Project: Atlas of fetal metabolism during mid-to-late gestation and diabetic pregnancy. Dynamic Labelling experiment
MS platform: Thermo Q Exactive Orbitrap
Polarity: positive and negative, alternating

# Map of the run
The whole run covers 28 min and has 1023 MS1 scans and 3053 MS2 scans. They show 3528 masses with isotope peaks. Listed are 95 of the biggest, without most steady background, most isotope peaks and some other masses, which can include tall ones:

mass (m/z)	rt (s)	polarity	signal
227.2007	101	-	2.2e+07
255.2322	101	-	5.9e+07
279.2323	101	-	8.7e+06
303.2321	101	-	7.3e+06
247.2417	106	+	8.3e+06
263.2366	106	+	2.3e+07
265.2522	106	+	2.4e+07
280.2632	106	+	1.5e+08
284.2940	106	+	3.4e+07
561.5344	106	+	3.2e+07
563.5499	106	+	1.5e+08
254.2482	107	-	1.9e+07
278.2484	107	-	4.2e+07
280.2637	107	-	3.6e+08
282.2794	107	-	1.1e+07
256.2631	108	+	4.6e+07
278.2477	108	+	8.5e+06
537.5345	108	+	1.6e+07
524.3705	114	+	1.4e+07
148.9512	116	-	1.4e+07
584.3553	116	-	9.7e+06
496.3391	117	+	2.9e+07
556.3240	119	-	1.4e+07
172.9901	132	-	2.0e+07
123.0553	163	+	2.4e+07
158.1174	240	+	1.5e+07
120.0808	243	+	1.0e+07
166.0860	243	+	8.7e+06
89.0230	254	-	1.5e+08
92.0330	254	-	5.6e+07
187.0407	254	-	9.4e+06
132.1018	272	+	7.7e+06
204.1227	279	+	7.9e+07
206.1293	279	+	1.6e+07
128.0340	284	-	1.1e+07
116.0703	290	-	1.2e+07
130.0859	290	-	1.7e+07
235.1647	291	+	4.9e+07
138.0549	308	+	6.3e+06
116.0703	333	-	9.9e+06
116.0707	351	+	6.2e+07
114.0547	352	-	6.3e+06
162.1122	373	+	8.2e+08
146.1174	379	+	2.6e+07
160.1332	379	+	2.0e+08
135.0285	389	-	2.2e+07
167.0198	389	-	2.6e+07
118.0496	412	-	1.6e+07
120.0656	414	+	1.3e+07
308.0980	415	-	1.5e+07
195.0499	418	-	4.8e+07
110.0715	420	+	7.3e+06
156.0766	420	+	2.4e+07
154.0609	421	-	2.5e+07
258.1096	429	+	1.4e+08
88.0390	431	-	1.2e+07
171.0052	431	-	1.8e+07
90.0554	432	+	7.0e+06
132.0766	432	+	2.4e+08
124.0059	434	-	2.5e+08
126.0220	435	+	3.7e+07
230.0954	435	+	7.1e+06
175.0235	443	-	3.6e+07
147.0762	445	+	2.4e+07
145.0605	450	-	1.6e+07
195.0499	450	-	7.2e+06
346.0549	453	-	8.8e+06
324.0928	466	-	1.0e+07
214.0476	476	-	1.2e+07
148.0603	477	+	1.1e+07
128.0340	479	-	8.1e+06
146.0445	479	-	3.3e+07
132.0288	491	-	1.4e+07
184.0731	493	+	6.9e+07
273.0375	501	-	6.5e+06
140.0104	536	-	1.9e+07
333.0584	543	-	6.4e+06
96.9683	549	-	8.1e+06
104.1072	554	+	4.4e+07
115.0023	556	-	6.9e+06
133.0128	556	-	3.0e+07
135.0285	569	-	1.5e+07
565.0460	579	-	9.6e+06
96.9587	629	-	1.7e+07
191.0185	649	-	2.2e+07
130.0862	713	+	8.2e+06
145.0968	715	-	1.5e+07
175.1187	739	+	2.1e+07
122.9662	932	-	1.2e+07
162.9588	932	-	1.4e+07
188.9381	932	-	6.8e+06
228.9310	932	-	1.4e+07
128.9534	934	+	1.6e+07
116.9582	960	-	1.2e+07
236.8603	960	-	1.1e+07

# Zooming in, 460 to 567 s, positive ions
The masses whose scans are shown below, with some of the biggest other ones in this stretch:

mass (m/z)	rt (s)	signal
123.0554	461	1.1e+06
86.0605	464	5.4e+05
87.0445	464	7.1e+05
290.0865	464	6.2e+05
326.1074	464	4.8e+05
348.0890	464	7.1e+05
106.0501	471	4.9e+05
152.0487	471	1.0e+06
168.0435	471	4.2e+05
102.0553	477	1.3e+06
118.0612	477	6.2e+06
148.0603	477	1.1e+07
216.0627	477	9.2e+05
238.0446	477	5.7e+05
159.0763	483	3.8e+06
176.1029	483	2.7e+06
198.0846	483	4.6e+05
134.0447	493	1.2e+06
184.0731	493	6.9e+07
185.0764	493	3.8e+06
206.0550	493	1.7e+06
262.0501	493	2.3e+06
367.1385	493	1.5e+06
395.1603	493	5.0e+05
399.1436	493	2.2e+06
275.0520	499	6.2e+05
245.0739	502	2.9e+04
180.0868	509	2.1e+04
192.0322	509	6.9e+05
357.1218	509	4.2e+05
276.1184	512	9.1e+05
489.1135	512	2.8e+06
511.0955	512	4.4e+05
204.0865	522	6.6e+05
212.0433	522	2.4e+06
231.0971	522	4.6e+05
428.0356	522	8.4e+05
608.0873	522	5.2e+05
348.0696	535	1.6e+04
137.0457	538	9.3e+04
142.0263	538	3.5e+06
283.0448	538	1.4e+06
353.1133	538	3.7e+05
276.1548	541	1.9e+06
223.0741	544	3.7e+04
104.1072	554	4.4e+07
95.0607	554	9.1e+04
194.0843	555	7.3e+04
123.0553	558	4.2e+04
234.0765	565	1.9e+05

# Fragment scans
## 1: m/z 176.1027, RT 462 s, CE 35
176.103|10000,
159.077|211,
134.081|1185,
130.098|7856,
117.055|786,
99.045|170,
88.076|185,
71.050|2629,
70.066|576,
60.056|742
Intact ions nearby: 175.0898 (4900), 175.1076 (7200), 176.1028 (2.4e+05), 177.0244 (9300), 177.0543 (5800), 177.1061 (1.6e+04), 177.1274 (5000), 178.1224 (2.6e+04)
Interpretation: [M+H]+ of C6H13N3O3; best candidate, uncertain: 5-Guanidino-2-hydroxypentanoic acid, N=C(N)NCCCC(O)C(=O)O. (p = 0.62).
Assigned peaks:
- 70.066: C4H8N+ loss of C2H6N2O3
- 71.050: C4H7O+ loss of C2H7N3O2
- 117.055: C5H9O3+ loss of CH5N3
- 130.098: C5H12N3O+ loss of CH2O2
- 134.081: C5H12NO3+ loss of CH2N2
- 176.103: C6H14N3O3+ (precursor)
Candidates for C6H13N3O3 [M+H]+, with the chance of each:
- 5-Guanidino-2-hydroxypentanoic acid, N=C(N)NCCCC(O)C(=O)O, p=0.62
- other, p=0.38

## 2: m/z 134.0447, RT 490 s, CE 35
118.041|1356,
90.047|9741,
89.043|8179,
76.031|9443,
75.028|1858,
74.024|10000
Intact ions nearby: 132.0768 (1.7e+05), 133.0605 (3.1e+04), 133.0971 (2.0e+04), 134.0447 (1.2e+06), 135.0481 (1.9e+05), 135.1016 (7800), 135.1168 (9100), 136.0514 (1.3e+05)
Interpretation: Precursor loses C2H4O2 to 74.024. Low-mass fragments fit 74.024 C2H4NO2+. Formula: undetermined. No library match.

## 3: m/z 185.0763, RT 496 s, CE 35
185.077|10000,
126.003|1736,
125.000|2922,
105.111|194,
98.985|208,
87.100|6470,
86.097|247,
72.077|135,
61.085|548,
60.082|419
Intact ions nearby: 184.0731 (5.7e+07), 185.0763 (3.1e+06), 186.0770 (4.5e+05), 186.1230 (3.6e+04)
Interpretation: Ion formula C5H15NO4P+; adduct and structure open. What was isolated is the M+1 isotope of that ion.

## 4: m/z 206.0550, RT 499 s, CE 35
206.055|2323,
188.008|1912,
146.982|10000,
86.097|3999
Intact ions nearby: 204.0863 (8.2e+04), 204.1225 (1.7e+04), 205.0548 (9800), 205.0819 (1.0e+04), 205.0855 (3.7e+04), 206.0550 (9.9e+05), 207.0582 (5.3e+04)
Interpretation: Likely Phosphocholine, C[N+](C)(C)CCOP(=O)([O-])O (C5H14NO4P, [M+Na]+). (p = 0.74).
Assigned peaks:
- 86.097: C5H12N+ loss of H2NaO4P
- 146.982: C2H5NaO4P+ loss of C3H9N
- 206.055: C5H14NNaO4P+ (precursor)
Candidates for C5H14NO4P [M+Na]+, with the chance of each:
- Phosphocholine, C[N+](C)(C)CCOP(=O)([O-])O, p=0.74
- other, p=0.26

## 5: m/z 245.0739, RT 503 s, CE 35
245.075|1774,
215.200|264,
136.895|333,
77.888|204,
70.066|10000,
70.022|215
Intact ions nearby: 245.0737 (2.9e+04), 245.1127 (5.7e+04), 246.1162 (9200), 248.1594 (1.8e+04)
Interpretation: Tentative formulas, best first: C13H13N2OS+, score 0.59. Top candidate: [M+H]+ of C13H12N2OS. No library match. The spectrum may be mixed.

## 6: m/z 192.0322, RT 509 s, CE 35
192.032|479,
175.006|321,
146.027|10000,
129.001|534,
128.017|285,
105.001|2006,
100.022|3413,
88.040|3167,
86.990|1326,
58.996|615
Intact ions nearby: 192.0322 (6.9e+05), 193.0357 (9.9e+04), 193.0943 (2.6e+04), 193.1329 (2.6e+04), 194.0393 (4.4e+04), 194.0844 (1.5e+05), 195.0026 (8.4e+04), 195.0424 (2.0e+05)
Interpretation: [M+H]+ of C6H9NO4S; best candidate, uncertain: 2-methyl-1,3-thiazolidine-2,4-dicarboxylic acid, CC1(C(=O)O)NC(C(=O)O)CS1. (p = 0.50). Class: Carboxylic acids and derivatives.
Assigned peaks:
- 58.996: C2H3S+ loss of C4H7NO4
- 86.990: C3H3OS+ loss of C3H7NO3
- 88.040: C3H6NO2+ loss of C3H4O2S
- 100.022: C4H6NS+ loss of C2H4O4
- 105.001: C3H5O2S+ loss of C3H5NO2
- 129.001: C5H5O2S+ loss of CH5NO2
- 146.027: C5H8NO2S+ loss of CH2O2
- 192.032: C6H10NO4S+ (precursor)
Candidates for C6H9NO4S [M+H]+, with the chance of each:
- 2-methyl-1,3-thiazolidine-2,4-dicarboxylic acid, CC1(C(=O)O)NC(C(=O)O)CS1, p=0.50
- 2-(carboxymethyl)-1,3-thiazolidine-4-carboxylic acid, O=C(O)CC1NC(C(=O)O)CS1, p=0.08
- 2-methyl-1,3-thiazolidine-2,5-dicarboxylic acid, CC1(C(=O)O)NCC(C(=O)O)S1, p=0.05
- thiomorpholine-3,5-dicarboxylic acid, O=C(O)C1CSCC(C(=O)O)N1, p=0.04
- other, p=0.33

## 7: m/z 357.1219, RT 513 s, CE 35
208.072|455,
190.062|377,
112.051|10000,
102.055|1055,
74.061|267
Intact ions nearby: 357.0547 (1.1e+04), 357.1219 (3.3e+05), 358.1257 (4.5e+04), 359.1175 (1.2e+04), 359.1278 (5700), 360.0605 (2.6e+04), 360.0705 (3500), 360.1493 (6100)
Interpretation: [M]+ of C14H21N4O5S; best candidate, uncertain: C[S+](CCC(N)C(=O)O)CC1=CC(O)C(n2ccc(N)nc2=O)O1. (p = 0.70). Class: Carboxylic acids and derivatives.
Assigned peaks:
- 102.055: C4H8NO2+
- 112.051: C4H6N3O+
- 208.072: C9H10N3O3+ loss of C5H11NO2S
Candidates for C14H21N4O5S [M]+, with the chance of each:
- C[S+](CCC(N)C(=O)O)CC1=CC(O)C(n2ccc(N)nc2=O)O1, p=0.70
- other, p=0.30

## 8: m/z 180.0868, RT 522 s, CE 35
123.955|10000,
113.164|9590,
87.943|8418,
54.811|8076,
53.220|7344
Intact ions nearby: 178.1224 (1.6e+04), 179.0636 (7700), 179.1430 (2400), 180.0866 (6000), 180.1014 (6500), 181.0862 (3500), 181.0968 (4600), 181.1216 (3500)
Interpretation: Tentative composition C6H14NO5+. A better scan would help confirm this. Some main peaks are unassigned, so the spectrum may be mixed. The spectrum may be mixed.

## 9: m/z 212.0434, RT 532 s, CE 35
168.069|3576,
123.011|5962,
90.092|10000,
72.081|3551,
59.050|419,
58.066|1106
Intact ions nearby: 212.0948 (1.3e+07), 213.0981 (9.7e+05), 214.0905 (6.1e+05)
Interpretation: Low-mass fragments fit 58.066 C3H8N+. Formula: undetermined. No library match. The spectrum may be mixed.

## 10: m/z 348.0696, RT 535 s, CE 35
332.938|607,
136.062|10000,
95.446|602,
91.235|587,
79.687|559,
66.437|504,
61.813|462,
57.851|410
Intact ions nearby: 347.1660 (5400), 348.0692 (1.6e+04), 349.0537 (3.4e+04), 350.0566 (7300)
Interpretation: Ion C10H15N5O7P+, likely [M+H]+ of C10H14N5O7P; structure open. A better scan would help confirm this. (p = 0.72).
Assigned peaks:
- 136.062: C5H6N5+
Candidates for C10H14N5O7P [M+H]+, with the chance of each:
- adenosine 5'-monophosphate, Nc1ncnc2c1ncn2C1OC(COP(=O)(O)O)C(O)C1O, p=0.40
- 2'-Adenylic acid, Nc1ncnc2c1ncn2C1OC(CO)C(O)C1OP(=O)(O)O, p=0.08
- Alpha-adenosine monophosphate, Nc1ncnc2ncn(C3OC(COP(=O)(O)O)C(O)C3O)c12, p=0.03
- other, p=0.49

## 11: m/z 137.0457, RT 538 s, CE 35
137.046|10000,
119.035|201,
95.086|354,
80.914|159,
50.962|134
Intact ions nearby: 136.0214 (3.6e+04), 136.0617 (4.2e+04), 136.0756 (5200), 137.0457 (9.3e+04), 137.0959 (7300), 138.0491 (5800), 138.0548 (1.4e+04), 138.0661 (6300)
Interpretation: Tentative composition C5H5N4O+.

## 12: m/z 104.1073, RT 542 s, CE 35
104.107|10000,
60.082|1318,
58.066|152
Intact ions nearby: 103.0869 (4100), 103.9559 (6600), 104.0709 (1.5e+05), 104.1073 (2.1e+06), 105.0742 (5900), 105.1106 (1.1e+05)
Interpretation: Tentative composition C5H14NO+. (p = 0.70).
Assigned peaks:
- 58.066: C3H8N+ loss of C2H6O
- 60.082: C3H10N+ loss of C2H4O
- 104.107: C5H14NO+ (precursor)

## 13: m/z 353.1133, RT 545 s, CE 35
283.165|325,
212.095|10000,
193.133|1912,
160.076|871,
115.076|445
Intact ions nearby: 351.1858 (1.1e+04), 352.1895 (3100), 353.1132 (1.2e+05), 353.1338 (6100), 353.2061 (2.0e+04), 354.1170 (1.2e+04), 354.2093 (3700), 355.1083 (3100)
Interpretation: Precursor loses C2H8NO4P to 212.095. Tentative formulas, best first: C19H17N2O5+, score 0.33. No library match.

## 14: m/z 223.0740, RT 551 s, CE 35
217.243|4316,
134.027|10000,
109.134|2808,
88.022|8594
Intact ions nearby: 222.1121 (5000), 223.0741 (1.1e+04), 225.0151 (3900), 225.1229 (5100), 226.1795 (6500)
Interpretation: [M+H]+ of C7H14N2O4S; best candidate, uncertain: Cystathionine, NC(CCSCC(N)C(=O)O)C(=O)O. (p = 0.66).
Assigned peaks:
- 88.022: C3H6NS+ loss of C4H9NO4
- 134.027: C4H8NO2S+ loss of C3H7NO2
Candidates for C7H14N2O4S [M+H]+, with the chance of each:
- Cystathionine, NC(CCSCC(N)C(=O)O)C(=O)O, p=0.66
- CC(SCC(N)C(=O)O)C(N)C(=O)O, p=0.04
- other, p=0.30

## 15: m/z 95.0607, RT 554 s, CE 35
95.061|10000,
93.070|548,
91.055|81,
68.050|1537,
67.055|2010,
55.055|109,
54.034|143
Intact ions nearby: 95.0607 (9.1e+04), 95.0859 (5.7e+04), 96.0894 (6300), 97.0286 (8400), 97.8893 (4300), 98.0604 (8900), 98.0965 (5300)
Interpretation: Ion C5H7N2+, likely [M+H]+ of C5H6N2; structure open.

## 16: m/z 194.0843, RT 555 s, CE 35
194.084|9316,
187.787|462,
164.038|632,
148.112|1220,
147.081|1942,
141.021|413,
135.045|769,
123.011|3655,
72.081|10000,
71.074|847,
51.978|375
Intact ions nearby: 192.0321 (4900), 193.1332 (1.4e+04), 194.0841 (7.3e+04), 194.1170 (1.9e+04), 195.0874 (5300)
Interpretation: Tentative composition C7H16NO3S+. (p = 0.77).
Assigned peaks:
- 72.081: C4H10N+ loss of C3H6O3S
- 123.011: C3H7O3S+ loss of C4H9N
- 164.038: C5H10NO3S+ loss of C2H6
- 194.084: C7H16NO3S+ (precursor)

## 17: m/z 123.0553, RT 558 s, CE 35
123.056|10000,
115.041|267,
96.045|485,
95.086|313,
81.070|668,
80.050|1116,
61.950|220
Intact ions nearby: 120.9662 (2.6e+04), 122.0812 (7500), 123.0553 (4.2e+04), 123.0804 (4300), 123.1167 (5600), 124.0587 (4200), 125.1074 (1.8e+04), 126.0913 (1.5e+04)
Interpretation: Tentatively Nicotinamide, NC(=O)c1cccnc1 or a related isomer (C6H6N2O, [M+H]+). (p = 0.63).
Assigned peaks:
- 80.050: C5H6N+ loss of HNCO
- 96.045: C5H6NO+ loss of HCN
- 123.056: C6H7N2O+ (precursor)
Candidates for C6H6N2O [M+H]+, with the chance of each:
- Nicotinamide, NC(=O)c1cccnc1, p=0.33
- Isonicotinamide, NC(=O)c1ccncc1, p=0.18
- other, p=0.49

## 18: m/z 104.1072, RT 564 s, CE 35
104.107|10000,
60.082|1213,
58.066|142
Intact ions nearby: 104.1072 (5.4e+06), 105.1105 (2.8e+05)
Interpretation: Tentative composition C5H14NO+. (p = 0.70).
Assigned peaks:
- 58.066: C3H8N+ loss of C2H6O
- 60.082: C3H10N+ loss of C2H4O
- 104.107: C5H14NO+ (precursor)

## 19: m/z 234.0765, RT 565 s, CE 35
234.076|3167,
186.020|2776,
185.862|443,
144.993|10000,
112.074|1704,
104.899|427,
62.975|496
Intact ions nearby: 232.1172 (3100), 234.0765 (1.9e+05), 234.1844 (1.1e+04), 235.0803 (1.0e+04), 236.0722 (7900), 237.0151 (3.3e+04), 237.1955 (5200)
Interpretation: [M+Na]+ of C7H17NO4S; best candidate, uncertain: C[N+](C)(CCO)CCCS(=O)(=O)[O-]. (p = 0.52). Class: Organic sulfonic acids and derivatives.
Assigned peaks:
- 112.074: C4H11NNaO+ loss of C3H6O3S
- 144.993: C3H6NaO3S+ loss of C4H11NO
- 234.076: C7H17NNaO4S+ (precursor)
Candidates for C7H17NO4S [M+Na]+, with the chance of each:
- C[N+](C)(CCO)CCCS(=O)(=O)[O-], p=0.52
- other, p=0.48

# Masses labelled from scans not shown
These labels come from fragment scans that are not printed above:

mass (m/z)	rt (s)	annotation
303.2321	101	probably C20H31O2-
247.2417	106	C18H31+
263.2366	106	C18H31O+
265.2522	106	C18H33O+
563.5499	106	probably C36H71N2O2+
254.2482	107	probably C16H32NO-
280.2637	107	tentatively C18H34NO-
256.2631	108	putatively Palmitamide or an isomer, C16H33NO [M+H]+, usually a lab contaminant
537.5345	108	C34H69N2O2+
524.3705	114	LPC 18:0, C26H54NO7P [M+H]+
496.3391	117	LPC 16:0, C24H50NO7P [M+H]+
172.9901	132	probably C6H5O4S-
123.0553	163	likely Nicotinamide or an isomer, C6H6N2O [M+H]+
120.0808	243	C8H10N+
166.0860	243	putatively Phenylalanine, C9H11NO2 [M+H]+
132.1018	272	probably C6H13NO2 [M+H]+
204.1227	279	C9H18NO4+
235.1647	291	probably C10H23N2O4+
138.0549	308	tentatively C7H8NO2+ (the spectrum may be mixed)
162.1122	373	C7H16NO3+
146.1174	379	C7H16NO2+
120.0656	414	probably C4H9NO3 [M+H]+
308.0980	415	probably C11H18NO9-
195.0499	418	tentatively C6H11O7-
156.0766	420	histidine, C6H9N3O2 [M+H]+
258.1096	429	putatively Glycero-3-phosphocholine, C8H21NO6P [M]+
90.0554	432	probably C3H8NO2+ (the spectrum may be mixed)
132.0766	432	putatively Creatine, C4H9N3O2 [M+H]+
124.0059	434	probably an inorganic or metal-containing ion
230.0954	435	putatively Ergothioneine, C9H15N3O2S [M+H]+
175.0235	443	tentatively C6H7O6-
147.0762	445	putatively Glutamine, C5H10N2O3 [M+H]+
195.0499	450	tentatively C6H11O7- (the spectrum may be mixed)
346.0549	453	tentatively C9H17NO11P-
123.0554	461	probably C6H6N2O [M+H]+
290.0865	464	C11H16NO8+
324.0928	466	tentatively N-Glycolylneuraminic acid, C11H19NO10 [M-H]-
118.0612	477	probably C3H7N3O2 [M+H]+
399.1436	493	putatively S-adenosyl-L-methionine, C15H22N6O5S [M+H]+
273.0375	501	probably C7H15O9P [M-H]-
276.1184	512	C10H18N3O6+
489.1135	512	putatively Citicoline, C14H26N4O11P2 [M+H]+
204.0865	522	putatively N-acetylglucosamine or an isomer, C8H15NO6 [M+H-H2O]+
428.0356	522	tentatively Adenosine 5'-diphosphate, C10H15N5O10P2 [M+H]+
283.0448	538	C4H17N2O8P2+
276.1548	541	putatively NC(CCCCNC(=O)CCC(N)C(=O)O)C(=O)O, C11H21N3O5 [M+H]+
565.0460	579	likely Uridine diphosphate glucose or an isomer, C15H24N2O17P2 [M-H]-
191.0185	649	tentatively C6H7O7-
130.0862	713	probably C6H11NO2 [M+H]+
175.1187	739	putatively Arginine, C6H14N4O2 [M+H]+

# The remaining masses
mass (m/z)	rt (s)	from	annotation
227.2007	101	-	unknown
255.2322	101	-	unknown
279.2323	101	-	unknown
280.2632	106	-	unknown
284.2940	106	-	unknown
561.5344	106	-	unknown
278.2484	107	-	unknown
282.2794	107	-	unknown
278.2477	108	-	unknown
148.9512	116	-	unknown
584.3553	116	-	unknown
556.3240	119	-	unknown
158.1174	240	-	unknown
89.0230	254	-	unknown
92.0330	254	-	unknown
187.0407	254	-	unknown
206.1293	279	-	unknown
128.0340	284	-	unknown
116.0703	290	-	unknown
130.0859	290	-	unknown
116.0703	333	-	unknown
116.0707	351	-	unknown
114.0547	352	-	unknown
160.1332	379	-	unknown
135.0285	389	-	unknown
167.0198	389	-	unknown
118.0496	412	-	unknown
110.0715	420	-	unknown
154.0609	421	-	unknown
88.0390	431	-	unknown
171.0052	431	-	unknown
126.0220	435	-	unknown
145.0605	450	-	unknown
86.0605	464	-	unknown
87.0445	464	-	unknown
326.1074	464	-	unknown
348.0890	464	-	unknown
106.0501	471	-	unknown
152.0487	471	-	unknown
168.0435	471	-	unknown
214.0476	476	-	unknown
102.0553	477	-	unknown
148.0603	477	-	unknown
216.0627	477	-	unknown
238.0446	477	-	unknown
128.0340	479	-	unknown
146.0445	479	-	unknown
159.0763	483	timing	probably [M+H-NH3]+ of the molecule that gives 176.1029 (tentatively 5-Guanidino-2-hydroxypentanoic acid)
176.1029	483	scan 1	tentatively 5-Guanidino-2-hydroxypentanoic acid, C6H13N3O3 [M+H]+
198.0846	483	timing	probably [M+Na]+ of the molecule that gives 176.1029 (tentatively 5-Guanidino-2-hydroxypentanoic acid)
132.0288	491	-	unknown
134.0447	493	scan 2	unknown
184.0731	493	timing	probably [M+H]+ of the molecule that gives 206.0550 (likely Phosphocholine)
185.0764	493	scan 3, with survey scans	probably an isotope peak of 184.0731
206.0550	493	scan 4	likely Phosphocholine, C5H14NO4P [M+Na]+
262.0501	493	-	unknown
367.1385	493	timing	probably [2M+H]+ of the molecule that gives 206.0550 (likely Phosphocholine)
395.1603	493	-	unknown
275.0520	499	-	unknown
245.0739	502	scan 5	unknown
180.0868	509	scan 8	tentatively C6H14NO5+ (the spectrum may be mixed)
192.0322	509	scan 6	tentatively 2-methyl-1,3-thiazolidine-2,4-dicarboxylic acid, C6H9NO4S [M+H]+
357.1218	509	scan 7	tentatively C[S+](CCC(N)C(=O)O)CC1=CC(O)C(n2ccc(N)nc2=O)O1, C14H21N4O5S [M]+
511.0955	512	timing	probably [M+Na]+ of the molecule that gives 489.1135 (putatively Citicoline)
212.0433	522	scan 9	unknown
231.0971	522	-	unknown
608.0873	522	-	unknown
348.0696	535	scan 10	probably C10H14N5O7P [M+H]+
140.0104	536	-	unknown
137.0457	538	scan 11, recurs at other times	tentatively C5H5N4O+ (perhaps background, or a peak's tail)
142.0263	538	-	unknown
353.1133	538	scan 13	unknown
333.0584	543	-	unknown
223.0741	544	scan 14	tentatively Cystathionine, C7H14N2O4S [M+H]+
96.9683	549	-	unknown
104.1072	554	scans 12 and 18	tentatively C5H14NO+
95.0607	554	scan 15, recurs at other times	probably C5H6N2 [M+H]+ (perhaps background, or a peak's tail)
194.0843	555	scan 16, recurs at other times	tentatively C7H16NO3S+ (perhaps background, or a peak's tail)
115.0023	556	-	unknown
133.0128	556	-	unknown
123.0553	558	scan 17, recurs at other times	tentatively Nicotinamide or an isomer, C6H6N2O [M+H]+ (perhaps background, or a peak's tail)
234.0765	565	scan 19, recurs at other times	tentatively C[N+](C)(CCO)CCCS(=O)(=O)[O-], C7H17NO4S [M+Na]+, usually a lab contaminant (perhaps background, or a peak's tail)
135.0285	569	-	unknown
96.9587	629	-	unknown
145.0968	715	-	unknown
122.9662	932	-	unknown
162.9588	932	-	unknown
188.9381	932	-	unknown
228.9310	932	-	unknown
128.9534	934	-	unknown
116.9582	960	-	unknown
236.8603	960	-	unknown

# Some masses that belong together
- At 483 s, 3 masses probably come from one molecule, tentatively 5-Guanidino-2-hydroxypentanoic acid (C6H13N3O3): 176.1029 [M+H]+, 198.0846 [M+Na]+ and 159.0763 [M+H-NH3]+.
- At 493 s, 3 masses probably come from one molecule, likely Phosphocholine (C5H14NO4P): 206.0550 [M+Na]+, 184.0731 [M+H]+ and 367.1385 [2M+H]+.
- At 512 s, 2 masses probably come from one molecule, putatively Citicoline (C14H26N4O11P2): 489.1135 [M+H]+ and 511.0955 [M+Na]+.